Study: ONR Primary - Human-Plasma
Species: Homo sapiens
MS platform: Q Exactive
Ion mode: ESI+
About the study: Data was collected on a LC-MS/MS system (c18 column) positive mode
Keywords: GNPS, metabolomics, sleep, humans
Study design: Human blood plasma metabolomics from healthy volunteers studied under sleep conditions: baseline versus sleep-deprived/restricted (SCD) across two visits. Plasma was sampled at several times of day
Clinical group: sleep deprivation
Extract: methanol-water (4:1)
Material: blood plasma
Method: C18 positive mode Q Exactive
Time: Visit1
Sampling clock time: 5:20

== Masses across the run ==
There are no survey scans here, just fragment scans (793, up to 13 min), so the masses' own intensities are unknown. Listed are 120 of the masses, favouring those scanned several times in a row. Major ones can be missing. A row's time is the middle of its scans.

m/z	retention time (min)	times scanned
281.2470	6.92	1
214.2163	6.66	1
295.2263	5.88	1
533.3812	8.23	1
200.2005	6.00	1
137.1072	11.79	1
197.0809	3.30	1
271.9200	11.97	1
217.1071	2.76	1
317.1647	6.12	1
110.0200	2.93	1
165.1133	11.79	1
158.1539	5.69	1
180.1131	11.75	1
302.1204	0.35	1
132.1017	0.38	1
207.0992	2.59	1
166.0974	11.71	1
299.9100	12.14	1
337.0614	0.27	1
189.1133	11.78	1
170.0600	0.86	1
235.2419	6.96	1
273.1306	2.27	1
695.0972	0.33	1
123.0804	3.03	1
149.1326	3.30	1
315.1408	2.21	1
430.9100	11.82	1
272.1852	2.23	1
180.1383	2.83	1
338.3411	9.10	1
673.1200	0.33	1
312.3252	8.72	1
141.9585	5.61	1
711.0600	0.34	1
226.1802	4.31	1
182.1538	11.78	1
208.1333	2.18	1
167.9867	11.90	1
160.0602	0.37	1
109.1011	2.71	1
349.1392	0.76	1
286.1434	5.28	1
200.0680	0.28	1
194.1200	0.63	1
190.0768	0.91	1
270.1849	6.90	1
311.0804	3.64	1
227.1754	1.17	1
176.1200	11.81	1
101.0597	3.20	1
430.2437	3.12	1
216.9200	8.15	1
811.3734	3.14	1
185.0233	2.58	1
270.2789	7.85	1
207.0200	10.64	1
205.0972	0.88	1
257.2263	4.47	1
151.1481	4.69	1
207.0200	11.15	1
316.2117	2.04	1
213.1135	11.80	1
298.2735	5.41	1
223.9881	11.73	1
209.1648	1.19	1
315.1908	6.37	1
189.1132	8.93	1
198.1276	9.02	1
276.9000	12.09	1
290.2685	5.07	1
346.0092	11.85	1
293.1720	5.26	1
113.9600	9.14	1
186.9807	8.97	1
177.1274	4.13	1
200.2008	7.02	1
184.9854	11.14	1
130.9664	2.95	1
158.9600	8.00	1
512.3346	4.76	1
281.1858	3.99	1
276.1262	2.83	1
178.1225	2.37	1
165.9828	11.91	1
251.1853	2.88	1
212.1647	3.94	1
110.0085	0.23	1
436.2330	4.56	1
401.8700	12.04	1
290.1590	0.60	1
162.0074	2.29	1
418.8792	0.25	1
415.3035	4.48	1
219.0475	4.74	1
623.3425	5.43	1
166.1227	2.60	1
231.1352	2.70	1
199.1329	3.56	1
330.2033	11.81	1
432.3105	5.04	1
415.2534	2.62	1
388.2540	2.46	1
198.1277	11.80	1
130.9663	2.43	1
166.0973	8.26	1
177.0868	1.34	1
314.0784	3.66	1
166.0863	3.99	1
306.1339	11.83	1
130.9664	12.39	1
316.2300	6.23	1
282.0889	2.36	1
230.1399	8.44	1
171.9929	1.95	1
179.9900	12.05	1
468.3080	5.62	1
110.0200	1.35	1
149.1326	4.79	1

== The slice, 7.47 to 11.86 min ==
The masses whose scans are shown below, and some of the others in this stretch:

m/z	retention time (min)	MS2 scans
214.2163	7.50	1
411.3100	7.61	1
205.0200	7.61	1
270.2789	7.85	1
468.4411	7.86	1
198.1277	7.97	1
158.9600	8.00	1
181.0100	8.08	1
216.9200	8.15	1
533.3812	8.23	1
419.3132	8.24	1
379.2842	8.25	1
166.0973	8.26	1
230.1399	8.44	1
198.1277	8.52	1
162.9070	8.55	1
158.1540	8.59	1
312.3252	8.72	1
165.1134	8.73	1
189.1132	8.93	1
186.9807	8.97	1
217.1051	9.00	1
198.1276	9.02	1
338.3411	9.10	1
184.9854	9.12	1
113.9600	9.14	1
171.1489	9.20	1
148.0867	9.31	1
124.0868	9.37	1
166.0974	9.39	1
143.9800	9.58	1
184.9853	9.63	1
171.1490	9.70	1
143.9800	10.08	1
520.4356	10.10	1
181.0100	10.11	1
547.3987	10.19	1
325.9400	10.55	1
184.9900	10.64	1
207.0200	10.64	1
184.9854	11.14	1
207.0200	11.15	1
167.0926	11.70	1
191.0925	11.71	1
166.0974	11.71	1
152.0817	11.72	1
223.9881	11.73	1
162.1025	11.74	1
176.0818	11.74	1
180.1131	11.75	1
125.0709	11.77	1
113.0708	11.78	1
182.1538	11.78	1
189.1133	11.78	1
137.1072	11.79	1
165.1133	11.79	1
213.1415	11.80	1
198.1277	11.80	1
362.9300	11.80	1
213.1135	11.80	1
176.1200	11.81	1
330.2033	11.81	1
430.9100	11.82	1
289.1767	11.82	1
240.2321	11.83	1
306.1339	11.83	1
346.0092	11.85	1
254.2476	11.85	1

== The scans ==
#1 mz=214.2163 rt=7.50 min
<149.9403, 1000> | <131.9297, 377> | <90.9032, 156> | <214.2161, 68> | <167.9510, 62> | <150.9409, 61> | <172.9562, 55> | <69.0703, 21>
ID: Likely inorganic or metal-containing ion.

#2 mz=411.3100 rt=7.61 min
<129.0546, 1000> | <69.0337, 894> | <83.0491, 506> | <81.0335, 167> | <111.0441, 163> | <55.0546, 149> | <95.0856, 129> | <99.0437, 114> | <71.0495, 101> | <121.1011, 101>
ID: Ion formula C24H43O5+; adduct and structure open.
Assigned peaks: 129.0546: C6H9O3+ | 121.1011: C9H13+ | 111.0441: C6H7O2+ | 99.0437: C5H7O2+ | 95.0856: C7H11+ | 83.0491: C5H7O+ | 81.0335: C5H5O+ | 71.0495: C4H7O+ | 69.0337: C4H5O+ | 55.0546: C4H7+

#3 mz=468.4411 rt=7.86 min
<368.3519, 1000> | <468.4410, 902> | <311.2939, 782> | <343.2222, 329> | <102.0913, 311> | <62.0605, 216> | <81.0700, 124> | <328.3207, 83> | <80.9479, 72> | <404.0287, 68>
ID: [M+H]+ of C29H57NO3; a weak lead is CCCCCCCCCCCCCCCCCC(=O)OCCN1C(C)(C)CC(O)CC1(C)C or something close to it.
Assigned peaks: 468.4410: precursor | 368.3519: C23H46NO2+ | 328.3207: C20H42NO2+ | 311.2939: C20H39O2+ | 102.0913: C5H12NO+ | 81.0700: C6H9+ | 62.0605: C2H8NO+

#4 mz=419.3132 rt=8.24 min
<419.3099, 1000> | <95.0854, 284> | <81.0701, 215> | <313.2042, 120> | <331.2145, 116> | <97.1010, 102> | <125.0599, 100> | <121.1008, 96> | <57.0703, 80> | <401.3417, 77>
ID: By mass alone: 125.0599 C7H9O2+, 121.1008 C9H13+, 97.1010 C7H13+, 95.0854 C7H11+, 81.0701 C6H9+, 57.0703 C4H9+.

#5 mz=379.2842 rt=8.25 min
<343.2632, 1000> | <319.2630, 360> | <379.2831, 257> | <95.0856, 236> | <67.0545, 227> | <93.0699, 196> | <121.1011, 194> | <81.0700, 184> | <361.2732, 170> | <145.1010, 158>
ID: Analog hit: FA 18:2;O3 | [M+H-H2O]+ | delta +68.0626 | +C5H8. That gives C23H39O4+. The scaffold is a hypothesis.
Assigned peaks: 379.2831: precursor | 361.2732: C23H37O3+ loss of H2O | 343.2632: C23H35O2+ loss of 2 H2O | 145.1010: C11H13+ | 121.1011: C9H13+ | 95.0856: C7H11+ | 93.0699: C7H9+ | 81.0700: C6H9+ | 67.0545: C5H7+

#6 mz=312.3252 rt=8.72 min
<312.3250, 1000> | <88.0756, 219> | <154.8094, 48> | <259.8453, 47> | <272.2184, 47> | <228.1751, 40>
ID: Best ion formula, uncertain: C20H42NO+.
Assigned peaks: 312.3250: precursor | 88.0756: C4H10NO+

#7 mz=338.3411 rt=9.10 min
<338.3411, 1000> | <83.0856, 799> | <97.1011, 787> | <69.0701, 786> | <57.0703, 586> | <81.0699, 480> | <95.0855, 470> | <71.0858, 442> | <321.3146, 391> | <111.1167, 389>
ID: Lipid FA 22:1 amide (C22H43NO, [M+H]+), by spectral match.
Assigned peaks: 338.3411: precursor | 321.3146: C22H41O+ loss of NH3 | 111.1167: C8H15+ | 97.1011: C7H13+ | 95.0855: C7H11+ | 83.0856: C6H11+ | 81.0699: C6H9+ | 71.0858: C5H11+ | 69.0701: C5H9+ | 57.0703: C4H9+

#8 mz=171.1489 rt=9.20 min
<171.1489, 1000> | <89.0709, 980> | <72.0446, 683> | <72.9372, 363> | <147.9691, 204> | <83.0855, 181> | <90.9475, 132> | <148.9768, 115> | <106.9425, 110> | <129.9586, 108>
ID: Ion C9H19N2O+, likely [M+H]+ of C9H18N2O; structure open.
Assigned peaks: 171.1489: precursor | 89.0709: C3H9N2O+ loss of C6H10 | 83.0855: C6H11+ loss of C3H8N2O | 72.0446: C3H6NO+ loss of C6H13N
Ranked candidates for C9H18N2O [M+H]+: 3-Cyclohexyl-1,1-dimethylurea, CN(C)C(=O)NC1CCCCC1, p=0.42 | something else, p=0.58

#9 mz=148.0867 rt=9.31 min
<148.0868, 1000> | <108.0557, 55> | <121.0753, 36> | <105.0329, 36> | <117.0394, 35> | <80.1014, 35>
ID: Ion C8H10N3+, likely [M+H]+ of C8H9N3; structure open.
Assigned peaks: 148.0868: precursor | 121.0753: C7H9N2+ loss of HCN | 108.0557: C5H6N3+ loss of C3H4 | 105.0329: C5H3N3+•
Ranked candidates for C8H9N3 [M+H]+: 7-methylidene-6,8-dihydro-5H-pyrido[2,3-d]pyrimidine, C=C1CCc2cncnc2N1, p=0.33 | 2-methylidene-3,4-dihydropyrimido[1,2-b]pyridazine, C=C1CCN2N=CC=CC2=N1, p=0.11 | 6-ethyl-7H-pyrrolo[3,2-d]pyrimidine, CCC1=Nc2cncnc2C1, p=0.09 | 8-methyl-1,4-dihydropyrido[3,4-d]pyrimidine, Cc1nccc2c1NC=NC2, p=0.07 | something else, p=0.40

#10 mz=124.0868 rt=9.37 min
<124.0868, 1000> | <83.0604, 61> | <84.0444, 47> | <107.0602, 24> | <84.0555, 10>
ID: Ion formula C6H10N3+; adduct and structure open.
Assigned peaks: 124.0868: precursor | 107.0602: C6H7N2+ loss of NH3 | 84.0555: C3H6N3+ loss of C3H4 | 83.0604: C4H7N2+ loss of C2H3N

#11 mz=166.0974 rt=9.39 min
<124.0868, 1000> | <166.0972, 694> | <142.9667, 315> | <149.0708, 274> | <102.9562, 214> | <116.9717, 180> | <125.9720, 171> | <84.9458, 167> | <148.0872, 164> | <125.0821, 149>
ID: Ion formula C8H12N3O+; adduct and structure open.
Assigned peaks: 166.0972: precursor | 149.0708: C8H9N2O+ loss of NH3 | 148.0872: C8H10N3+ loss of H2O | 124.0868: C6H10N3+ loss of C2H2O

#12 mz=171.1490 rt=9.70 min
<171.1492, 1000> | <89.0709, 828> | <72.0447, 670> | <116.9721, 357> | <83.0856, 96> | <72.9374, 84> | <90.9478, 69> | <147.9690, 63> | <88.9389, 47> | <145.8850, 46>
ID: Ion C9H19N2O+, likely [M+H]+ of C9H18N2O; structure open.
Assigned peaks: 171.1492: precursor | 89.0709: C3H9N2O+ loss of C6H10 | 83.0856: C6H11+ loss of C3H8N2O | 72.0447: C3H6NO+ loss of C6H13N
Ranked candidates for C9H18N2O [M+H]+: 3-Cyclohexyl-1,1-dimethylurea, CN(C)C(=O)NC1CCCCC1, p=0.42 | something else, p=0.58

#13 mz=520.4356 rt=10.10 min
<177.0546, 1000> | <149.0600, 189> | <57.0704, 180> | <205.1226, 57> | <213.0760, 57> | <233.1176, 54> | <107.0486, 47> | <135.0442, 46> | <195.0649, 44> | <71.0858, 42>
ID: Ion C32H58NO4+, likely [M+NH4]+ of C32H54O4; structure open.
Assigned peaks: 233.1176: C14H17O3+ | 205.1226: C13H17O2+ | 195.0649: C10H11O4+ | 177.0546: C10H9O3+ | 149.0600: C9H9O2+ | 135.0442: C8H7O2+ | 107.0486: C7H7O+ | 71.0858: C5H11+ | 57.0704: C4H9+

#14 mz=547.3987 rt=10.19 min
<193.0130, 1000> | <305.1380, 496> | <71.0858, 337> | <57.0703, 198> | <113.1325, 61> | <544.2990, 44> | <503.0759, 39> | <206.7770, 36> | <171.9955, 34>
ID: Ion formula C33H55O6+; adduct and structure open.
Assigned peaks: 305.1380: C17H21O5+ | 193.0130: C9H5O5+ | 113.1325: C8H17+ | 71.0858: C5H11+ | 57.0703: C4H9+

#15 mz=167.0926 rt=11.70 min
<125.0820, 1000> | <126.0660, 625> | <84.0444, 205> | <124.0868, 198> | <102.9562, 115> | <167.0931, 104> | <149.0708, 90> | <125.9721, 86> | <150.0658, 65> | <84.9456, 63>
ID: Ion formula C7H11N4O+; adduct and structure open. Likely class: Organonitrogen compounds.
Assigned peaks: 167.0931: precursor | 150.0658: C7H8N3O+ loss of NH3 | 126.0660: C5H8N3O+ loss of C2H3N | 125.0820: C5H9N4+ loss of C2H2O | 124.0868: C6H10N3+ loss of HNCO | 84.0444: C4H6NO+ loss of C3H5N3

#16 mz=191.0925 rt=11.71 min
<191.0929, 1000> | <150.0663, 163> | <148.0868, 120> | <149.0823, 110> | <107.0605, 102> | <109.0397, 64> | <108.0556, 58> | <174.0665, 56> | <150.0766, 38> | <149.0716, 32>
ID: Ion formula C9H11N4O+; adduct and structure open.
Assigned peaks: 191.0929: precursor | 174.0665: C9H8N3O+ loss of NH3 | 150.0663: C7H8N3O+ loss of C2H3N | 149.0823: C7H9N4+ loss of C2H2O | 149.0716: C8H9N2O+ loss of CH2N2 | 148.0868: C8H10N3+ loss of HNCO | 109.0397: C5H5N2O+ loss of C4H6N2 | 108.0556: C5H6N3+ loss of C4H5NO | 107.0605: C6H7N2+ loss of C3H4N2O

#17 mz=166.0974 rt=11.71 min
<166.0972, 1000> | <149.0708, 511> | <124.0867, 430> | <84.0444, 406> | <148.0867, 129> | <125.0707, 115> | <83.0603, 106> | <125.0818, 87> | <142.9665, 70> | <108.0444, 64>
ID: Ion formula C8H12N3O+; adduct and structure open.
Assigned peaks: 166.0972: precursor | 149.0708: C8H9N2O+ loss of NH3 | 148.0867: C8H10N3+ loss of H2O | 125.0707: C6H9N2O+ loss of C2H3N | 124.0867: C6H10N3+ loss of C2H2O | 108.0444: C6H6NO+ loss of C2H6N2 | 84.0444: C4H6NO+ loss of C4H6N2 | 83.0603: C4H7N2+ loss of C4H5NO

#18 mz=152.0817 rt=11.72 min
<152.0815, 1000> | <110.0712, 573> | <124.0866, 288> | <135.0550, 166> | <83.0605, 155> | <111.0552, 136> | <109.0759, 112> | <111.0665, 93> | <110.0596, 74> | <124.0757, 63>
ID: Ion formula C7H10N3O+; adduct and structure open.
Assigned peaks: 152.0815: precursor | 135.0550: C7H7N2O+ loss of NH3 | 124.0866: C6H10N3+ loss of CO | 111.0552: C5H7N2O+ loss of C2H3N | 110.0712: C5H8N3+ loss of C2H2O | 110.0596: C6H8NO+ loss of CH2N2 | 109.0759: C6H9N2+ loss of HNCO | 83.0605: C4H7N2+ loss of C3H3NO

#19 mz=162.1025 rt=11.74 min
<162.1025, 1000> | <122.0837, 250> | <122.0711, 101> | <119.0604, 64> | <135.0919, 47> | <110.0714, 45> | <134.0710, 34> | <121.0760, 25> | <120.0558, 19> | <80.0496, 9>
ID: Ion formula C9H12N3+; adduct and structure open.
Assigned peaks: 162.1025: precursor | 135.0919: C8H11N2+ loss of HCN | 134.0710: C7H8N3+ loss of C2H4 | 122.0837: C7H10N2+• | 122.0711: C6H8N3+ loss of C3H4 | 121.0760: C7H9N2+ loss of C2H3N | 120.0558: C6H6N3+ loss of C3H6 | 119.0604: C7H7N2+ loss of C2H5N | 110.0714: C5H8N3+ loss of C4H4

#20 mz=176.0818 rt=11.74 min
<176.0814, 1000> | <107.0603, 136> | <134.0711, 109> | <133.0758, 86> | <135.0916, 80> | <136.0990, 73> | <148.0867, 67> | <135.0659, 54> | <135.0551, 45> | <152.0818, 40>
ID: Ion formula C9H10N3O+; adduct and structure open.
Assigned peaks: 176.0814: precursor | 148.0867: C8H10N3+ loss of CO | 135.0551: C7H7N2O+ loss of C2H3N | 134.0711: C7H8N3+ loss of C2H2O | 133.0758: C8H9N2+ loss of HNCO | 107.0603: C6H7N2+ loss of C3H3NO

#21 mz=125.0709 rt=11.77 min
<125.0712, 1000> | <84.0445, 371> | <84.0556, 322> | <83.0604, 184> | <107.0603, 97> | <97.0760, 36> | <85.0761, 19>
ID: Ion formula C6H9N2O+; adduct and structure open.
Assigned peaks: 125.0712: precursor | 107.0603: C6H7N2+ loss of H2O | 97.0760: C5H9N2+ loss of CO | 84.0445: C4H6NO+ loss of C2H3N | 83.0604: C4H7N2+ loss of C2H2O

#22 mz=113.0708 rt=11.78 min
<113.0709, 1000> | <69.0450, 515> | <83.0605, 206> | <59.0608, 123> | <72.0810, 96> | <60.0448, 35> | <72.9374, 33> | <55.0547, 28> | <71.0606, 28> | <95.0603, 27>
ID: Ion formula C5H9N2O+; adduct and structure open.
Assigned peaks: 113.0709: precursor | 95.0603: C5H7N2+ loss of H2O | 83.0605: C4H7N2+ loss of CH2O | 71.0606: C3H7N2+ loss of C2H2O | 69.0450: C3H5N2+ loss of C2H4O | 60.0448: C2H6NO+ loss of C3H3N | 59.0608: C2H7N2+ loss of C3H2O | 55.0547: C4H7+ loss of CH2N2O

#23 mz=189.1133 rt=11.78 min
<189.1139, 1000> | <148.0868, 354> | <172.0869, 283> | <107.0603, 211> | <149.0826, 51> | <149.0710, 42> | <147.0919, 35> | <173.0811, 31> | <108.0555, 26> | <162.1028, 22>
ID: Ion formula C10H13N4+; adduct and structure open.
Assigned peaks: 189.1139: precursor | 173.0811: C9H9N4+ loss of CH4 | 172.0869: C10H10N3+ loss of NH3 | 162.1028: C9H12N3+ loss of HCN | 149.0826: C7H9N4+ loss of C3H4 | 148.0868: C8H10N3+ loss of C2H3N | 147.0919: C9H11N2+ loss of CH2N2 | 108.0555: C5H6N3+ loss of C5H7N | 107.0603: C6H7N2+ loss of C4H6N2

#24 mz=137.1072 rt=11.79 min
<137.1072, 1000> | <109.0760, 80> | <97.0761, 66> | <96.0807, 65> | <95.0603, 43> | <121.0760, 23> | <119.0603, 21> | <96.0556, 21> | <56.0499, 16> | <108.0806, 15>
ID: Ion formula C8H13N2+; adduct and structure open.
Assigned peaks: 137.1072: precursor | 121.0760: C7H9N2+ loss of CH4 | 109.0760: C6H9N2+ loss of C2H4 | 108.0806: C7H10N+ loss of CH3N | 97.0761: C5H9N2+ loss of C3H4 | 96.0807: C6H10N+ loss of C2H3N | 95.0603: C5H7N2+ loss of C3H6 | 56.0499: C3H6N+ loss of C5H7N

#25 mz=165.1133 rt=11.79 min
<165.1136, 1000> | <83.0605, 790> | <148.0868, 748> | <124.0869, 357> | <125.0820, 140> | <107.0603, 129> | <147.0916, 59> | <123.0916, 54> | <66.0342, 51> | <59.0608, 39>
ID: Ion formula C8H13N4+; adduct and structure open.
Assigned peaks: 165.1136: precursor | 148.0868: C8H10N3+ loss of NH3 | 125.0820: C5H9N4+ loss of C3H4 | 124.0869: C6H10N3+ loss of C2H3N | 123.0916: C7H11N2+ loss of CH2N2 | 107.0603: C6H7N2+ loss of C2H6N2 | 83.0605: C4H7N2+ loss of C4H6N2 | 66.0342: C4H4N+ loss of C4H9N3 | 59.0608: C2H7N2+

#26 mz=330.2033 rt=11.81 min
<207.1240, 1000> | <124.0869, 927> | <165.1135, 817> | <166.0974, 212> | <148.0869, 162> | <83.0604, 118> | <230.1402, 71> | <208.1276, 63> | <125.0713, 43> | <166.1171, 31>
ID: Ion formula C16H24N7O+; adduct and structure open. This ion alone may not settle the call.
Assigned peaks: 230.1402: C12H16N5+ | 207.1240: C10H15N4O+ | 166.0974: C8H12N3O+ | 165.1135: C8H13N4+ | 148.0869: C8H10N3+ | 125.0713: C6H9N2O+ | 124.0869: C6H10N3+ | 83.0604: C4H7N2+

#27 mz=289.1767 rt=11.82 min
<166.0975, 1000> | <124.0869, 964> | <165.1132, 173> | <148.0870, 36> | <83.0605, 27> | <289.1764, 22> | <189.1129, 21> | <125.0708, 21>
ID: Ion C14H21N6O+, likely [M+H]+ of C14H20N6O; structure open.
Assigned peaks: 289.1764: precursor | 166.0975: C8H12N3O+ | 165.1132: C8H13N4+ | 124.0869: C6H10N3+

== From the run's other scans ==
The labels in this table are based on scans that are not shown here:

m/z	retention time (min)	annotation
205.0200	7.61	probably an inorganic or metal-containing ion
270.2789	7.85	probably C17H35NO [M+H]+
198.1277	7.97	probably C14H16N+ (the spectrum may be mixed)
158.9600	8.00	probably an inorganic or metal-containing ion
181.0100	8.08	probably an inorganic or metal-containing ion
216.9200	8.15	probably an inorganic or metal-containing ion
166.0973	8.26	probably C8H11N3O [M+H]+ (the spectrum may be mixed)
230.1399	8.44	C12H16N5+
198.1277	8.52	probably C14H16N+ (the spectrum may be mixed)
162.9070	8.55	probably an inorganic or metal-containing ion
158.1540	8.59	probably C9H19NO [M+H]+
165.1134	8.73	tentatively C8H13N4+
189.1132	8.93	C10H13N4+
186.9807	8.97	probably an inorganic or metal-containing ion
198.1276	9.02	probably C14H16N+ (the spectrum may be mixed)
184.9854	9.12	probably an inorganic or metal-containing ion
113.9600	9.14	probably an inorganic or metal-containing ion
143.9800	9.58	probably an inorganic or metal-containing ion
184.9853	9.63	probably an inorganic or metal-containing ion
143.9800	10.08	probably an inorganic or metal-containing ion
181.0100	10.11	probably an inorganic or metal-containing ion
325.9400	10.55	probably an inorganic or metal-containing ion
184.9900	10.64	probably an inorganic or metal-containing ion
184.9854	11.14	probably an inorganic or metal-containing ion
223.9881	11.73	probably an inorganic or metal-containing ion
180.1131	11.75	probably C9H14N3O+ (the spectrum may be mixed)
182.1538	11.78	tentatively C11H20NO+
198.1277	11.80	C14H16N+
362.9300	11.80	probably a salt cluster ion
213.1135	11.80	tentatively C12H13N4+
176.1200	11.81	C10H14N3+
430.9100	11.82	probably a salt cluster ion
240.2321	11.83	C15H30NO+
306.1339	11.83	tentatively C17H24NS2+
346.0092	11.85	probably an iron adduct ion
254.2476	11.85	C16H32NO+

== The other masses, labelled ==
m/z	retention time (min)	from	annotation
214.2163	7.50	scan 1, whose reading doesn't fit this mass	unknown
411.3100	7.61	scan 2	C24H43O5+
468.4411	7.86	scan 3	tentatively CCCCCCCCCCCCCCCCCC(=O)OCCN1C(C)(C)CC(O)CC1(C)C or an isomer, C29H57NO3 [M+H]+, usually a lab contaminant
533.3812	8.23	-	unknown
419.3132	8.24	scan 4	unknown
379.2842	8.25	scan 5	C23H39O4+
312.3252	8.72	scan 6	tentatively C20H42NO+
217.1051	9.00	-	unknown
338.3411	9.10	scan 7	putatively FA 22:1 amide, C22H43NO [M+H]+, usually a lab contaminant
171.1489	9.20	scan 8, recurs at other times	probably C9H18N2O [M+H]+ (perhaps background, or a peak's tail)
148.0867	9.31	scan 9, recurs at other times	probably C8H9N3 [M+H]+ (perhaps background, or a peak's tail)
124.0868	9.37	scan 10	C6H10N3+
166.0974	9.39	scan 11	C8H12N3O+
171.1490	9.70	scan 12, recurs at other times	probably C9H18N2O [M+H]+ (perhaps background, or a peak's tail)
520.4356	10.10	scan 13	probably C32H54O4 [M+NH4]+
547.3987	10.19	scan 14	C33H55O6+
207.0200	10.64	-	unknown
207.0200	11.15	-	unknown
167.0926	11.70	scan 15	C7H11N4O+
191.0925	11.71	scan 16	C9H11N4O+
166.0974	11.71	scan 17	C8H12N3O+
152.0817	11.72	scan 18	C7H10N3O+
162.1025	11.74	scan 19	C9H12N3+
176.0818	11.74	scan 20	C9H10N3O+
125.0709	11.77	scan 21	C6H9N2O+
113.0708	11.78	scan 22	C5H9N2O+
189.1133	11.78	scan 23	C10H13N4+
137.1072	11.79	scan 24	C8H13N2+
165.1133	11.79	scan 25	C8H13N4+
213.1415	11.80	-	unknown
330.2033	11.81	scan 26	probably C16H24N7O+
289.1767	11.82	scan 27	probably C14H20N6O [M+H]+